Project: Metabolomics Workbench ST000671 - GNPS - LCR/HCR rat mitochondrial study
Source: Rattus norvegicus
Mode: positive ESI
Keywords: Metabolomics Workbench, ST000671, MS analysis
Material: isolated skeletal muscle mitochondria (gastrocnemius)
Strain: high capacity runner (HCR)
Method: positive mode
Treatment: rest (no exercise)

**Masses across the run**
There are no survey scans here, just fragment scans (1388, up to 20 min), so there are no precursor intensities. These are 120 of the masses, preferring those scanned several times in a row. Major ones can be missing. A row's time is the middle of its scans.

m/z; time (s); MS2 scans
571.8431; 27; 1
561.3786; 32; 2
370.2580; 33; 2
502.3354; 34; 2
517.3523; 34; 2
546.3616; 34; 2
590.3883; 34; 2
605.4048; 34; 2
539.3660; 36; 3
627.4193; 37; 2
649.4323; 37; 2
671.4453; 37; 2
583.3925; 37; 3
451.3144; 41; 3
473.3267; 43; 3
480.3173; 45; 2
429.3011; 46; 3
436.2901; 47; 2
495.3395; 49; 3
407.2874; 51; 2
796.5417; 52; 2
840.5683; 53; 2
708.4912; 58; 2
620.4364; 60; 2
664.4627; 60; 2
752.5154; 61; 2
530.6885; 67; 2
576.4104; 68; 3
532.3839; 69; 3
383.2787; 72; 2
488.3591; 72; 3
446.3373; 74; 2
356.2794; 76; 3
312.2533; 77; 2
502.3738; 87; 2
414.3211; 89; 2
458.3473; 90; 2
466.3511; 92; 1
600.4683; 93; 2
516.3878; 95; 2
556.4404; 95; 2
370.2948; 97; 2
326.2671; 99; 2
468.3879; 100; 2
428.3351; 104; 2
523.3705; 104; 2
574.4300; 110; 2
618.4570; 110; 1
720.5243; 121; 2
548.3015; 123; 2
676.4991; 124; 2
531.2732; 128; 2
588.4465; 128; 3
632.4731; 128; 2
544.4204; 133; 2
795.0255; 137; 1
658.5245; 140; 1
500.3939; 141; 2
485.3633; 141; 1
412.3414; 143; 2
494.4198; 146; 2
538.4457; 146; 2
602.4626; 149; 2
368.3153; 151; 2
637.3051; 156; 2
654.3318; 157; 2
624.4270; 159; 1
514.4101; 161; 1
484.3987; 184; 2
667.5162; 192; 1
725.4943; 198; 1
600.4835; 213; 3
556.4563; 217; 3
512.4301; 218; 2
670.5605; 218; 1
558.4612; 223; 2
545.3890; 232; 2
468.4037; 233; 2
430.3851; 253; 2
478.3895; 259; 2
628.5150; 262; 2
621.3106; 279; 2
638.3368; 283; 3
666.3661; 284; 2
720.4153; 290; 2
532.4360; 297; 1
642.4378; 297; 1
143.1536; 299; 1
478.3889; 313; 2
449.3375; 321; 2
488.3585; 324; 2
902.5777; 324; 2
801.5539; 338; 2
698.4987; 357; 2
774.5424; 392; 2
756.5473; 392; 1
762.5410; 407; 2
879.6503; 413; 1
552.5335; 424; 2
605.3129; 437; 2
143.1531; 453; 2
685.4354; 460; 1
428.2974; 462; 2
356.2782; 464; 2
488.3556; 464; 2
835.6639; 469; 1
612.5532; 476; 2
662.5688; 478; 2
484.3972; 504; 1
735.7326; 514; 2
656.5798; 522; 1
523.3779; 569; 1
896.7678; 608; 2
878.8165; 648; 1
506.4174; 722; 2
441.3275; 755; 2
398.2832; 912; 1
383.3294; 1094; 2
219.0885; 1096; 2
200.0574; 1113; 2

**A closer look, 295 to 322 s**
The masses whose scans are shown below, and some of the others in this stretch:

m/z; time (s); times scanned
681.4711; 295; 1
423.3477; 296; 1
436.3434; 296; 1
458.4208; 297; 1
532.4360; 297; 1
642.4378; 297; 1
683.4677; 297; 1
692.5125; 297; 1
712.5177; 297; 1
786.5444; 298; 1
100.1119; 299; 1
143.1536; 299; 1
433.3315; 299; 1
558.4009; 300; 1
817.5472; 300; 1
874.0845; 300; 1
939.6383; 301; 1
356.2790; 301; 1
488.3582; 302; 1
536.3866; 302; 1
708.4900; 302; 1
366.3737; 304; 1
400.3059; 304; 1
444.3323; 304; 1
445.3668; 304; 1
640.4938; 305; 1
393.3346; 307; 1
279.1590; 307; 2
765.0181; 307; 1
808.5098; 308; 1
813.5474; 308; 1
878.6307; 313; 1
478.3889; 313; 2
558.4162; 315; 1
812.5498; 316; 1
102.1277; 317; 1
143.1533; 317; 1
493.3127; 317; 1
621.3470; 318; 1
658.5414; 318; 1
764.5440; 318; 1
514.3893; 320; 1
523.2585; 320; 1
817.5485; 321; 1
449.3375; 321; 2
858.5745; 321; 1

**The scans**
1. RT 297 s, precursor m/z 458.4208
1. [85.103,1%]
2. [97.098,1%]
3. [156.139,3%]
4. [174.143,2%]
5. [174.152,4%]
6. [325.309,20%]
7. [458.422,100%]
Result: Likely formula C27H55NO4 ([M+H]+, ion C27H56NO4+). A better scan would help confirm this.
Peaks:
458.422 C27H56NO4+ (precursor)
325.309 C21H41O2+
156.139 C9H18NO+

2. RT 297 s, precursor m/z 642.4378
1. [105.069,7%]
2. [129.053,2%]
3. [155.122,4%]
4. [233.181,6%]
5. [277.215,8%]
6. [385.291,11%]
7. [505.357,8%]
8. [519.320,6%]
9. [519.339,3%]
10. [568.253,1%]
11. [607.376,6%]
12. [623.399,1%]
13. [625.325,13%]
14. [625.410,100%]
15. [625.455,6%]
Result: Best ion formula, uncertain: C38H60NO7+.
Structure candidates for C38H56O7 [M+NH4]+, most likely first:
0.10 CCCCCCCCCCCCCCCC(=O)OCC(O)C1OC(c2ccc(C)cc2)OC2COC(c3ccc(C)cc3)OC21 (in silico)
0.90 other
Peaks:
625.410 C38H57O7+ (loss of NH3)
385.291 C22H41O5+
277.215 C18H29O2+
105.069 C8H9+

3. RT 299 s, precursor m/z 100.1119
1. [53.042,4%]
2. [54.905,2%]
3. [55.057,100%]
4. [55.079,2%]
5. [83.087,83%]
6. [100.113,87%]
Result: Ion formula C6H14N+; adduct and structure open.

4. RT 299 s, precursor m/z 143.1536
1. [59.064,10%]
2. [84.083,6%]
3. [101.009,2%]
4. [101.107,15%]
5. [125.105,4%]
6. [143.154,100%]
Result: Likely formula C8H18N2 ([M+H]+, ion C8H19N2+).

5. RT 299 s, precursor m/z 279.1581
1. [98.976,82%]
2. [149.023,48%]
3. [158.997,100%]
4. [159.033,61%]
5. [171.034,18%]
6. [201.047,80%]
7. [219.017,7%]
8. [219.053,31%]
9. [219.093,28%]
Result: Likely calcium adduct ion: CaC10H27N2O4+.

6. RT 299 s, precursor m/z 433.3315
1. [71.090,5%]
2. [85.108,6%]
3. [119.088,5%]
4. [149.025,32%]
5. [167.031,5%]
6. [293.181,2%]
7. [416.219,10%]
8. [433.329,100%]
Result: Ion formula C27H45O4+; adduct and structure open. A better scan would help confirm this.

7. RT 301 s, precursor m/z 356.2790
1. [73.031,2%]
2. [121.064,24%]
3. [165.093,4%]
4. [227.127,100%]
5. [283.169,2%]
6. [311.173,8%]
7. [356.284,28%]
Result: Tentatively CC(C)(C)CC(C)(C)c1ccc(OCCOCCOCCO)cc1 or a related isomer (C20H34O4, [M+NH4]+).
Structure candidates for C20H34O4 [M+NH4]+, most likely first:
0.37 CC(C)(C)CC(C)(C)c1ccc(OCCOCCOCCO)cc1
0.06 CCCCCC(C)(C)c1ccc(OCCOCCOCCO)cc1
0.57 other
Peaks:
227.127 C12H19O4+
121.064 C8H9O+

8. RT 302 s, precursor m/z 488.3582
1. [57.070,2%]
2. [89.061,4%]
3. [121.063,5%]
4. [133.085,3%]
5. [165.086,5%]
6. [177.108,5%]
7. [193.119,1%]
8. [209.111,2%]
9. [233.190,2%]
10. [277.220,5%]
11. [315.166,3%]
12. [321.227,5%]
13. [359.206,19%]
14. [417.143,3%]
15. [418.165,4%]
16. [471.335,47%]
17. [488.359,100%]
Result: Tentatively CC(C)(C)CC(C)(C)c1ccc(OCCOCCOCCOCCOCCOCCO)cc1 or a related isomer (C26H46O7, [M+NH4]+).
Structure candidates for C26H46O7 [M+NH4]+, most likely first:
0.45 CC(C)(C)CC(C)(C)c1ccc(OCCOCCOCCOCCOCCOCCO)cc1
0.55 other
Peaks:
488.359 C26H50NO7+ (precursor)
471.335 C26H47O7+ (loss of NH3)
359.206 C18H31O7+
321.227 C16H33O6+
233.190 C16H25O+
57.070 C4H9+

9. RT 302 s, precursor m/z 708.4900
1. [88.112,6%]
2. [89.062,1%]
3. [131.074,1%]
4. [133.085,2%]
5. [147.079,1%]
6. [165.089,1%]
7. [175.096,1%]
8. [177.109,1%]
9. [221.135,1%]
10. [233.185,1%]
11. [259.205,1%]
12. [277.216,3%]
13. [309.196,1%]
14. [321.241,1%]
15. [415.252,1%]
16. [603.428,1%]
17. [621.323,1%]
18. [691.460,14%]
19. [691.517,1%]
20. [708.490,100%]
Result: Ion formula C36H70NO12+; adduct and structure open.
Peaks:
708.490 C36H70NO12+ (precursor)
691.460 C36H67O12+ (loss of NH3)
321.241 C20H33O3+
277.216 C18H29O2+
259.205 C18H27O+
147.079 C10H11O+
133.085 C6H13O3+

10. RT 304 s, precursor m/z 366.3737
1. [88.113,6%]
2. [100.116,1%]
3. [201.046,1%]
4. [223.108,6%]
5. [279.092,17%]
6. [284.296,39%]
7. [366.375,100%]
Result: Tentatively N-cyclohexyloctadecanamide, CCCCCCCCCCCCCCCCCC(=O)NC1CCCCC1 or a related isomer (C24H47NO, [M+H]+).
Peaks:
366.375 C24H48NO+ (precursor)
284.296 C18H38NO+ (loss of C6H10)
88.113 C5H14N+

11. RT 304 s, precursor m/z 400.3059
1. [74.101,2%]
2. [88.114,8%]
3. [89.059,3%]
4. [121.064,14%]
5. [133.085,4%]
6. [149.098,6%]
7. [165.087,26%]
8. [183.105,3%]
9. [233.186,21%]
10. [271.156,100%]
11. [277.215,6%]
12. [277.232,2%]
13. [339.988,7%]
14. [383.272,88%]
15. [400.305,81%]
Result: Ion formula C22H42NO5+; adduct and structure open. A better scan would help confirm this.

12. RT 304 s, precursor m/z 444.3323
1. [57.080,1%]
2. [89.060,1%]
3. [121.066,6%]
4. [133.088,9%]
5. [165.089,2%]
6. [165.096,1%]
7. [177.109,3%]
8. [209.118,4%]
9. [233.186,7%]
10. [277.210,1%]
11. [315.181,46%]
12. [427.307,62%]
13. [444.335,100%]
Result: Tentatively CC(C)(C)CC(C)(C)c1ccc(OCCOCCOCCOCCOCCO)cc1 or a related isomer (C24H42O6, [M+NH4]+). Likely class: Benzene and substituted derivatives.
Structure candidates for C24H42O6 [M+NH4]+, most likely first:
0.45 CC(C)(C)CC(C)(C)c1ccc(OCCOCCOCCOCCOCCO)cc1
0.55 other
Peaks:
444.335 C24H46NO6+ (precursor)
427.307 C24H43O6+ (loss of NH3)
315.181 C16H27O6+
209.118 C12H17O3+

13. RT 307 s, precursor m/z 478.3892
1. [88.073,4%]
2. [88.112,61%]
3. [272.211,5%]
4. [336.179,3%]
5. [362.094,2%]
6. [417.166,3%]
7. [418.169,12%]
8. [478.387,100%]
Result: Best ion formula, uncertain: C29H52NO4+. A better scan would help confirm this.
Peaks:
478.387 C29H52NO4+ (precursor)
88.112 C5H14N+

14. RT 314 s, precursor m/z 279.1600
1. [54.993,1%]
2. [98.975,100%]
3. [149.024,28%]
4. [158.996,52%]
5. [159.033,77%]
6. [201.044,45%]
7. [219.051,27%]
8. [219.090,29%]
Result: Likely calcium adduct ion: CaC10H27N2O4+.

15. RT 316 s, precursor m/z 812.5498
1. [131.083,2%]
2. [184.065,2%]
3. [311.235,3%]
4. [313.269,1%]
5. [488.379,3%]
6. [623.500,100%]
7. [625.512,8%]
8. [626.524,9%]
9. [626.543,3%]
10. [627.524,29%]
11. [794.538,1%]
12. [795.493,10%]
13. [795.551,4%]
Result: Likely formula C44H75O10P ([M+NH4]+, ion C44H79NO10P+). Likely class: Glycerophospholipids.
Peaks:
626.524 C37H73NO4P+

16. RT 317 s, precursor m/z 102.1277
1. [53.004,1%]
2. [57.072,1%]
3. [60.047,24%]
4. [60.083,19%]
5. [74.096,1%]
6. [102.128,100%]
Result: Best ion formula, uncertain: C6H16N+. May be an in-source fragment.

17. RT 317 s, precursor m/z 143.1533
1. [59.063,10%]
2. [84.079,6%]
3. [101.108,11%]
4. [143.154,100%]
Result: Likely formula C8H18N2 ([M+H]+, ion C8H19N2+).

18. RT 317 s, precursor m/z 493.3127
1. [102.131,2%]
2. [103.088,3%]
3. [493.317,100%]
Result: Ion formula C26H46NaO7+; adduct and structure open. Another ion of the same compound would help confirm this.

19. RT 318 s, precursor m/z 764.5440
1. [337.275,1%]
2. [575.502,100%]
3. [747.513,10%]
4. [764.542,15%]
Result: Likely formula C40H75O10P ([M+NH4]+, ion C40H79NO10P+). Likely class: Glycerophospholipids.
Peaks:
764.542 C40H79NO10P+ (precursor)
747.513 C40H76O10P+ (loss of NH3)
575.502 C37H67O4+

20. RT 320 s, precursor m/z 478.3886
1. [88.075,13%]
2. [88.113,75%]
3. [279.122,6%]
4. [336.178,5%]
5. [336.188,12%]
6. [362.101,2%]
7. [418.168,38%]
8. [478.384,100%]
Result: Small ions: 88.113 C5H14N+, 88.075 C4H10NO+.

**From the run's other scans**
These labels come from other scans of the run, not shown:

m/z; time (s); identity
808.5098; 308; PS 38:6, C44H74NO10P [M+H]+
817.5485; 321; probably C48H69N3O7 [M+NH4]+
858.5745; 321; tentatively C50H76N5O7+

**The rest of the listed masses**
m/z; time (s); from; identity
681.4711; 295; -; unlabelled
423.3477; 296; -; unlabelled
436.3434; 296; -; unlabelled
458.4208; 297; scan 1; probably C27H55NO4 [M+H]+
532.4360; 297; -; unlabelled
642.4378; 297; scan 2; tentatively C38H60NO7+
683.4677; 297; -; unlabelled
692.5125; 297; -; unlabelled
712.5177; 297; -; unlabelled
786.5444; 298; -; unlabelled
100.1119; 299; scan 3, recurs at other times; probably C6H14N+ (perhaps background, or a peak's tail)
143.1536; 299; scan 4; probably C8H18N2 [M+H]+
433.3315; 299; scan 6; probably C27H45O4+
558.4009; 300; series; probably a PEG-type polymer or detergent, one of a series 44.026 Da apart in neutral mass
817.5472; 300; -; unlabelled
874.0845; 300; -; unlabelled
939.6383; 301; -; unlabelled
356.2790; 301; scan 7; tentatively CC(C)(C)CC(C)(C)c1ccc(OCCOCCOCCO)cc1 or an isomer, C20H34O4 [M+NH4]+, usually a lab contaminant
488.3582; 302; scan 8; tentatively CC(C)(C)CC(C)(C)c1ccc(OCCOCCOCCOCCOCCOCCO)cc1 or an isomer, C26H46O7 [M+NH4]+, usually a lab contaminant
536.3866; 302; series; probably a PEG-type polymer or detergent, one of a series 44.026 Da apart in neutral mass
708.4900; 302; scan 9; C36H70NO12+
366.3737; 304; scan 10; tentatively N-cyclohexyloctadecanamide or an isomer, C24H47NO [M+H]+, usually a lab contaminant
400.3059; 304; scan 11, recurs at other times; probably C22H42NO5+ (perhaps background, or a peak's tail)
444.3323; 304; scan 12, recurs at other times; tentatively CC(C)(C)CC(C)(C)c1ccc(OCCOCCOCCOCCOCCO)cc1 or an isomer, C24H42O6 [M+NH4]+, usually a lab contaminant (perhaps background, or a peak's tail)
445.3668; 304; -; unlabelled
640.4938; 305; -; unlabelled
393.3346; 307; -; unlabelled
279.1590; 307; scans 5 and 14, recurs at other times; probably a calcium adduct ion (perhaps background, or a peak's tail)
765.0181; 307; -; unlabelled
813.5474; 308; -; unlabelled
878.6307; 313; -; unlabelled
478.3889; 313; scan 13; tentatively C29H52NO4+
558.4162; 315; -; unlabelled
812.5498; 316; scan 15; probably C44H75O10P [M+NH4]+
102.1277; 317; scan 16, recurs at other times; tentatively C6H16N+ (perhaps background, or a peak's tail)
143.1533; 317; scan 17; probably C8H18N2 [M+H]+
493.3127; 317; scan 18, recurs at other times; probably C26H46NaO7+ (perhaps background, or a peak's tail)
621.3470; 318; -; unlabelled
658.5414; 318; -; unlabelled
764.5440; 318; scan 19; probably C40H75O10P [M+NH4]+
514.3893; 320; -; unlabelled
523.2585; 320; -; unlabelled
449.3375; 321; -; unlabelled